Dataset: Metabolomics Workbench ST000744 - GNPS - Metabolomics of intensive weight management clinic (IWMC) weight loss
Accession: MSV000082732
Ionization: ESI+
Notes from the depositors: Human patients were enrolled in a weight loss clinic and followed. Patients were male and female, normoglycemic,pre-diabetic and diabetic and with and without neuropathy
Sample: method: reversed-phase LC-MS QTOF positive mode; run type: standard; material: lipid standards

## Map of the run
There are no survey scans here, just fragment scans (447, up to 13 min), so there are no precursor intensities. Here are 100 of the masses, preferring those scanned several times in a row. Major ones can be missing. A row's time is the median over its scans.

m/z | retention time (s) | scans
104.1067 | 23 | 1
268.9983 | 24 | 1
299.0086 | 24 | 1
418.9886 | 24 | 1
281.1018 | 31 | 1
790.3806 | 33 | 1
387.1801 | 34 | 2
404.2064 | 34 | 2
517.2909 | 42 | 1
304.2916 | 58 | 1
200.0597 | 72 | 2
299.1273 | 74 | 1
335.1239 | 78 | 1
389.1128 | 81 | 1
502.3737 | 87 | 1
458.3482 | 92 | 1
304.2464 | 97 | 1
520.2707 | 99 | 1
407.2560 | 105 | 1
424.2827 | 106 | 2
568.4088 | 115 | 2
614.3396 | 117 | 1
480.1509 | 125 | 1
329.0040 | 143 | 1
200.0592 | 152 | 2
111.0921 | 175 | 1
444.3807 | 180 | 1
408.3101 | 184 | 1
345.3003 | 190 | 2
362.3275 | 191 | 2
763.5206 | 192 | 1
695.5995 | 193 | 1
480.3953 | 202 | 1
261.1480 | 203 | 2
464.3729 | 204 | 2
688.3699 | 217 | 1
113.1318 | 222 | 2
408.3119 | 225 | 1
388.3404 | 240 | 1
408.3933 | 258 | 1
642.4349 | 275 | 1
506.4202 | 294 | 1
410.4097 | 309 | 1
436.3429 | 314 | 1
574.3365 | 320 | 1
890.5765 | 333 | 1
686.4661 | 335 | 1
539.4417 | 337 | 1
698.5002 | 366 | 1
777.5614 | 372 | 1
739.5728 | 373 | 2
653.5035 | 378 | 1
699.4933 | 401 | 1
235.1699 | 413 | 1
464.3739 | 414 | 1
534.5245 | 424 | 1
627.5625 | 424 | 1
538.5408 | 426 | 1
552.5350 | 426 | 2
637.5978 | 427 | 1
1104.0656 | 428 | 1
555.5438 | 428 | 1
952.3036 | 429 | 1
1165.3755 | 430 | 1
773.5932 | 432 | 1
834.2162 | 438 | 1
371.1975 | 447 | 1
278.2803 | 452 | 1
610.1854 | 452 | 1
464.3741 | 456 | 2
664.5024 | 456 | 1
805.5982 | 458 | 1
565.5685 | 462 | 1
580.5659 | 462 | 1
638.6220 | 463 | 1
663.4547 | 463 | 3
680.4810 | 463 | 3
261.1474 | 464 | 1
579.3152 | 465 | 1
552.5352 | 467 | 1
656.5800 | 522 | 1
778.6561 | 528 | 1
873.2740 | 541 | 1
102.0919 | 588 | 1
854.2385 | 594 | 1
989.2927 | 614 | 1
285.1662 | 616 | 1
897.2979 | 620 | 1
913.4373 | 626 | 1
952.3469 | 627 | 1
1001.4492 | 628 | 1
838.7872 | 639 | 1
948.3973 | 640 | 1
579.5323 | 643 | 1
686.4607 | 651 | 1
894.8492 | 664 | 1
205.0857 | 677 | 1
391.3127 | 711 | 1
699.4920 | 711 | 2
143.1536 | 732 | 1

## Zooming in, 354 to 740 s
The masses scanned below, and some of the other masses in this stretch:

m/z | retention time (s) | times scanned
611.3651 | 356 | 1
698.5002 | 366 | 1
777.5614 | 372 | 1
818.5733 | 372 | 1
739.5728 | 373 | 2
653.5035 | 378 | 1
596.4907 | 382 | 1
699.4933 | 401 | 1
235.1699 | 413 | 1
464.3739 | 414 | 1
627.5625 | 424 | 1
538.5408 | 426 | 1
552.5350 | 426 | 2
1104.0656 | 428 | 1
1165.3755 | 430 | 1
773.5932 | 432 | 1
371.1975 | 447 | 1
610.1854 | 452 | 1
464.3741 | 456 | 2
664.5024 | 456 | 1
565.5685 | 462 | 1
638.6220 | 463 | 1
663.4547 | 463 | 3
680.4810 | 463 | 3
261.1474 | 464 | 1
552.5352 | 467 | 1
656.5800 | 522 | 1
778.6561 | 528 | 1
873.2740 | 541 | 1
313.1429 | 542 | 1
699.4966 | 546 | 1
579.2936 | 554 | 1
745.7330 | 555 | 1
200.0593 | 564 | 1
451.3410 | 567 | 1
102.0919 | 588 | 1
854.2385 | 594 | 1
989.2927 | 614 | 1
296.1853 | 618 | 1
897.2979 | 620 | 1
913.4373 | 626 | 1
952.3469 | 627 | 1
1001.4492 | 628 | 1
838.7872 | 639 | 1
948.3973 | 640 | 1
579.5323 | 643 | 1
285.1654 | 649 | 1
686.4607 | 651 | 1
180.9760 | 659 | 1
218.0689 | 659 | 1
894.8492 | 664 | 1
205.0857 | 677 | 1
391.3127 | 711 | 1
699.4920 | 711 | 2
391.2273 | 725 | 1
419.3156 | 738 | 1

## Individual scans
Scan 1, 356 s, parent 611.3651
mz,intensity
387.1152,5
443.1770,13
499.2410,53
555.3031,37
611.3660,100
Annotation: Tentative composition C40H52O3P+. Class: Benzene and substituted derivatives.
Assigned peaks: 387.1152 C24H20O3P+; 443.1770 C28H28O3P+ loss of C12H24; 499.2410 C32H36O3P+ loss of C8H16; 555.3031 C36H44O3P+ loss of C4H8; 611.3660 C40H52O3P+ precursor
Candidates for C40H51O3P [M+H]+, with the chance of each: CC(C)(C)c1ccc(OP(Oc2ccc(-c3ccccc3)cc2)Oc2ccc(C(C)(C)C)cc2C(C)(C)C)c(C(C)(C)C)c1 (in silico): 0.10; something else: 0.90

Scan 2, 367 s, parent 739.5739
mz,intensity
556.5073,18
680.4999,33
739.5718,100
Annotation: C40H81N2NaO6P+; most likely C40H81N2O6P as [M+Na]+. No structure assigned. Class: Sphingolipids.
Assigned peaks: 680.4999 C37H72NNaO6P+ loss of C3H9N; 739.5718 C40H81N2NaO6P+ precursor

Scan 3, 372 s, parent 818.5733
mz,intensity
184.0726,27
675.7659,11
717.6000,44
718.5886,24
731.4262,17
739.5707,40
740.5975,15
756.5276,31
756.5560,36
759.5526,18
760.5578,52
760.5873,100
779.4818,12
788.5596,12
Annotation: Tentative composition C47H81NO8P+.

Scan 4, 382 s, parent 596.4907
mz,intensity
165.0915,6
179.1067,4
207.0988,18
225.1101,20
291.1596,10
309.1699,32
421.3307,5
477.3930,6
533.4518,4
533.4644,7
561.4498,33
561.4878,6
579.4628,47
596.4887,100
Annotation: Tentative composition C35H66NO6+.
Assigned peaks: 165.0915 C10H13O2+; 179.1067 C11H15O2+; 291.1596 C17H23O4+; 309.1699 C17H25O5+; 421.3307 C26H45O4+ loss of C9H21NO2; 477.3930 C30H53O4+ loss of C5H13NO2; 561.4498 C35H61O5+ loss of H2O + NH3; 579.4628 C35H63O6+ loss of NH3; 596.4887 C35H66NO6+ precursor

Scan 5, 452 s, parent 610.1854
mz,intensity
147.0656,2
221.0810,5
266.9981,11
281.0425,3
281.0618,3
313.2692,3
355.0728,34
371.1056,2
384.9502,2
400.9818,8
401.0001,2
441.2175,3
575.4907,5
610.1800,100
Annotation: Reads as siloxane background ion. This scan alone may not settle the call.

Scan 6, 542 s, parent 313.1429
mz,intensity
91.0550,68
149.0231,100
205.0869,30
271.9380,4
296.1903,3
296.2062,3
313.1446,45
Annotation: [M+H]+ of C19H20O4; probably Benzyl butyl phthalate, CCCCOC(=O)c1ccccc1C(=O)OCc1ccccc1 or a near isomer. Class: Benzene and substituted derivatives.
Assigned peaks: 91.0550 C7H7+; 149.0231 C8H5O3+ loss of C11H16O; 205.0869 C12H13O3+ loss of C7H8O; 313.1446 C19H21O4+ precursor
Candidates for C19H20O4 [M+H]+, with the chance of each: Benzyl butyl phthalate, CCCCOC(=O)c1ccccc1C(=O)OCc1ccccc1: 0.45; something else: 0.55

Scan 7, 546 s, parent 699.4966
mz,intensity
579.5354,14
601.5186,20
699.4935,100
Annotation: C37H73NaO8P+; most likely C37H73O8P as [M+Na]+. No structure assigned. Class: Glycerophospholipids.
Assigned peaks: 579.5354 C35H72NaO4+ loss of C2HO4P; 601.5186 C37H70NaO4+ loss of H3PO4; 699.4935 C37H73NaO8P+ precursor

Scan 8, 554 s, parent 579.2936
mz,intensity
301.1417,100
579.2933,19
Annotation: Tentative composition C32H44NaO8+. This ion alone may not settle the call.

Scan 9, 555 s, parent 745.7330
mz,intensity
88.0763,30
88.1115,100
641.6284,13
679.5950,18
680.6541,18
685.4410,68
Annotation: Small ions: 88.1115 C5H14N+, 88.0763 C4H10NO+.

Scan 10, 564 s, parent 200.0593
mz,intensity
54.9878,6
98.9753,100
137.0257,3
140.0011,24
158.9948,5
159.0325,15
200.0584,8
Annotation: Probably not a sample metabolite as such: calcium adduct ion, CaC7H14NO3+.

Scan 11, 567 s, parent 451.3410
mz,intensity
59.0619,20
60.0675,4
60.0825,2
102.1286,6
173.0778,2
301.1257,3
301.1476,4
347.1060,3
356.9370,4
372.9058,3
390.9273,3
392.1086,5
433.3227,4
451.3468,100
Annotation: Small ions: 102.1286 C6H16N+.

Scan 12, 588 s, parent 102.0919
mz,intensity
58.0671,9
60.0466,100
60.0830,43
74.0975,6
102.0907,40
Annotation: Tentative composition C5H12NO+.

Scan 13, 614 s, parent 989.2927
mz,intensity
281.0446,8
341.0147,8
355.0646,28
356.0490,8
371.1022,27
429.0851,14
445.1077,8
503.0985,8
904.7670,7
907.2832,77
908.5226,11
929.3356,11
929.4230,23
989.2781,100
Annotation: Reads as siloxane background ion. This scan alone may not settle the call.

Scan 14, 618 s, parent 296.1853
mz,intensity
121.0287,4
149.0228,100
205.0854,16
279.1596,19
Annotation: [M+NH4]+ of C16H22O4; probably Dibutyl phthalate, CCCCOC(=O)c1ccccc1C(=O)OCCCC or a near isomer. Class: Benzene and substituted derivatives.
Assigned peaks: 149.0228 C8H5O3+; 279.1596 C16H23O4+ loss of NH3
Candidates for C16H22O4 [M+NH4]+, with the chance of each: Dibutyl phthalate, CCCCOC(=O)c1ccccc1C(=O)OCCCC: 0.45; Diisobutyl phthalate, CC(C)COC(=O)c1ccccc1C(=O)OCC(C)C: 0.03; something else: 0.52

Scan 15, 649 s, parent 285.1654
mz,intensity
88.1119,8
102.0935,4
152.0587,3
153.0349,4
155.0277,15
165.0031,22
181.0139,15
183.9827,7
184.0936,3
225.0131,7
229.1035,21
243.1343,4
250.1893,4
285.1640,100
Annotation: Losses from the precursor: C4H8 to 229.1035. Small ions: 88.1119 C5H14N+.

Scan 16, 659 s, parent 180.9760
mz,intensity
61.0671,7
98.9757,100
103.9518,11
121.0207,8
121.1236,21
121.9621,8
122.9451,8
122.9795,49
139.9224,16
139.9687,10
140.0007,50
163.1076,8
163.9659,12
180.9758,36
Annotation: Reads as inorganic or metal-containing ion.

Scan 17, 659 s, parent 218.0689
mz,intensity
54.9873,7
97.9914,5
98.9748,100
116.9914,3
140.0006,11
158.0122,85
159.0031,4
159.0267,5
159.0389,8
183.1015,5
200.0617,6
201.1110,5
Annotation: Probably not a sample metabolite as such: calcium adduct ion, CaC5H17NO4Na+.

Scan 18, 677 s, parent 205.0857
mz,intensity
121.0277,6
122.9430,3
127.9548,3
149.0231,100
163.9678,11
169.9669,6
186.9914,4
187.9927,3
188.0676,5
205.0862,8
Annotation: [M+H-H2O]+ of C12H14O4; probably Monobutyl phthalate, CCCCOC(=O)c1ccccc1C(=O)O or a near isomer. Class: Benzene and substituted derivatives.
Assigned peaks: 121.0277 C7H5O2+ loss of C5H8O; 149.0231 C8H5O3+ loss of C4H8; 205.0862 C12H13O3+ precursor
Candidates for C12H14O4 [M+H-H2O]+, with the chance of each: Monobutyl phthalate, CCCCOC(=O)c1ccccc1C(=O)O: 0.40; something else: 0.60

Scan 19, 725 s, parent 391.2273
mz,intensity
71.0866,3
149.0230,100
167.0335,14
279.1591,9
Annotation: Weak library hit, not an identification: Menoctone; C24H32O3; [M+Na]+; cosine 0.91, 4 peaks. Tentative formulas, best first: C18H35N2O5S+ 0.17.

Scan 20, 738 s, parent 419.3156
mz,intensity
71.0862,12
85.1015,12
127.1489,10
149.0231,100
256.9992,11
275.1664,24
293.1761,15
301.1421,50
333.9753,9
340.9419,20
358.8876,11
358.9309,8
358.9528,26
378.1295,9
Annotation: [M+H]+ of C26H42O4; a weak lead is Diisononyl phthalate, CC(C)CCCCCCOC(=O)c1ccccc1C(=O)OCCCCCCC(C)C or something close to it. Class: Benzene and substituted derivatives.
Assigned peaks: 71.0862 C5H11+; 85.1015 C6H13+; 127.1489 C9H19+; 149.0231 C8H5O3+; 293.1761 C17H25O4+ loss of C9H18
Candidates for C26H42O4 [M+H]+, with the chance of each: Diisononyl phthalate, CC(C)CCCCCCOC(=O)c1ccccc1C(=O)OCCCCCCC(C)C: 0.28; Bis(3,5,5-trimethylhexyl) phthalate, CC(CCOC(=O)c1ccccc1C(=O)OCCC(C)CC(C)(C)C)CC(C)(C)C: 0.12; Dinonyl phthalate, CCCCCCCCCOC(=O)c1ccccc1C(=O)OCCCCCCCCC: 0.05; bis(4,6-dimethylheptyl) benzene-1,2-dicarboxylate, CC(C)CC(C)CCCOC(=O)c1ccccc1C(=O)OCCCC(C)CC(C)C: 0.03; something else: 0.52

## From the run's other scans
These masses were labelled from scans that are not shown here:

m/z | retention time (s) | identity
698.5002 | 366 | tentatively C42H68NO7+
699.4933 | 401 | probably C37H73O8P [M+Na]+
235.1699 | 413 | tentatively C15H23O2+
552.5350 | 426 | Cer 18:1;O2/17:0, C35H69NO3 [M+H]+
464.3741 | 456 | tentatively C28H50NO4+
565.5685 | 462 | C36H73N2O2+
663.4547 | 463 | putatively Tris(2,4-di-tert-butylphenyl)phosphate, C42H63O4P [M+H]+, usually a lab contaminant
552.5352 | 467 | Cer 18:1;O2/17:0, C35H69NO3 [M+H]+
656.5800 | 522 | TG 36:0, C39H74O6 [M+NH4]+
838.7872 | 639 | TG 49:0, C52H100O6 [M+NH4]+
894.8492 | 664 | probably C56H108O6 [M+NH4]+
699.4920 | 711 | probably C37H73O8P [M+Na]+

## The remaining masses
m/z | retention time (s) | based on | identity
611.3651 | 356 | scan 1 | tentatively C40H52O3P+
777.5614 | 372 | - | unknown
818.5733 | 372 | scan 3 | tentatively C47H81NO8P+
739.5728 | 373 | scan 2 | probably C40H81N2O6P [M+Na]+
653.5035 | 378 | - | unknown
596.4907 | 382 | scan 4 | tentatively C35H66NO6+
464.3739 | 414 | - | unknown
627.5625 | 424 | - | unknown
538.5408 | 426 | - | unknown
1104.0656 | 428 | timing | probably [2M+H]+ of the molecule that gives 552.5350 (Cer 18:1;O2/17:0)
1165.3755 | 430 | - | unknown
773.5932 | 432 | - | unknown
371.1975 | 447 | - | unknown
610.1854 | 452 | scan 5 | probably a siloxane background ion
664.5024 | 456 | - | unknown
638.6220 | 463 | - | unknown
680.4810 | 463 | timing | probably [M+NH4]+ of the molecule that gives 663.4547 (putatively Tris(2,4-di-tert-butylphenyl)phosphate), usually a lab contaminant
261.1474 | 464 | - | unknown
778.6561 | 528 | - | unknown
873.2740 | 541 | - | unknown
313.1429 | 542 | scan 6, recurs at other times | likely Benzyl butyl phthalate or an isomer, C19H20O4 [M+H]+, usually a lab contaminant (perhaps background, or a peak's tail)
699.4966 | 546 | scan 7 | probably C37H73O8P [M+Na]+
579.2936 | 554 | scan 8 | tentatively C32H44NaO8+
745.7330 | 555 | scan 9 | unknown
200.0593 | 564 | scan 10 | probably a calcium adduct ion
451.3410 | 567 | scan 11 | unknown
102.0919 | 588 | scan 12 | tentatively C5H12NO+
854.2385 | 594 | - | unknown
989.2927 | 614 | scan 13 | probably a siloxane background ion
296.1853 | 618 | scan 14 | likely Dibutyl phthalate or an isomer, C16H22O4 [M+NH4]+, usually a lab contaminant
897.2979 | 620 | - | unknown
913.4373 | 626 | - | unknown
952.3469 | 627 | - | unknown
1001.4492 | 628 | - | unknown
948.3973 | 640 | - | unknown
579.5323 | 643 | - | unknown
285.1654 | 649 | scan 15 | unknown
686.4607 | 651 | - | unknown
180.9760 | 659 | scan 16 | probably an inorganic or metal-containing ion
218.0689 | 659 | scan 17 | probably a calcium adduct ion
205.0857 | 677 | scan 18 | likely Monobutyl phthalate or an isomer, C12H14O4 [M+H-H2O]+, usually a lab contaminant
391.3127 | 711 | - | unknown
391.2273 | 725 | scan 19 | unknown
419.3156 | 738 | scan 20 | tentatively Diisononyl phthalate or an isomer, C26H42O4 [M+H]+, usually a lab contaminant

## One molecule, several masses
- At 426 s, 2 masses probably come from one molecule, Cer 18:1;O2/17:0 (C35H69NO3): 552.5350 [M+H]+ and 1104.0656 [2M+H]+.
- At 463 s, 2 masses probably come from one molecule, putatively Tris(2,4-di-tert-butylphenyl)phosphate (C42H63O4P), usually a lab contaminant: 663.4547 [M+H]+ and 680.4810 [M+NH4]+.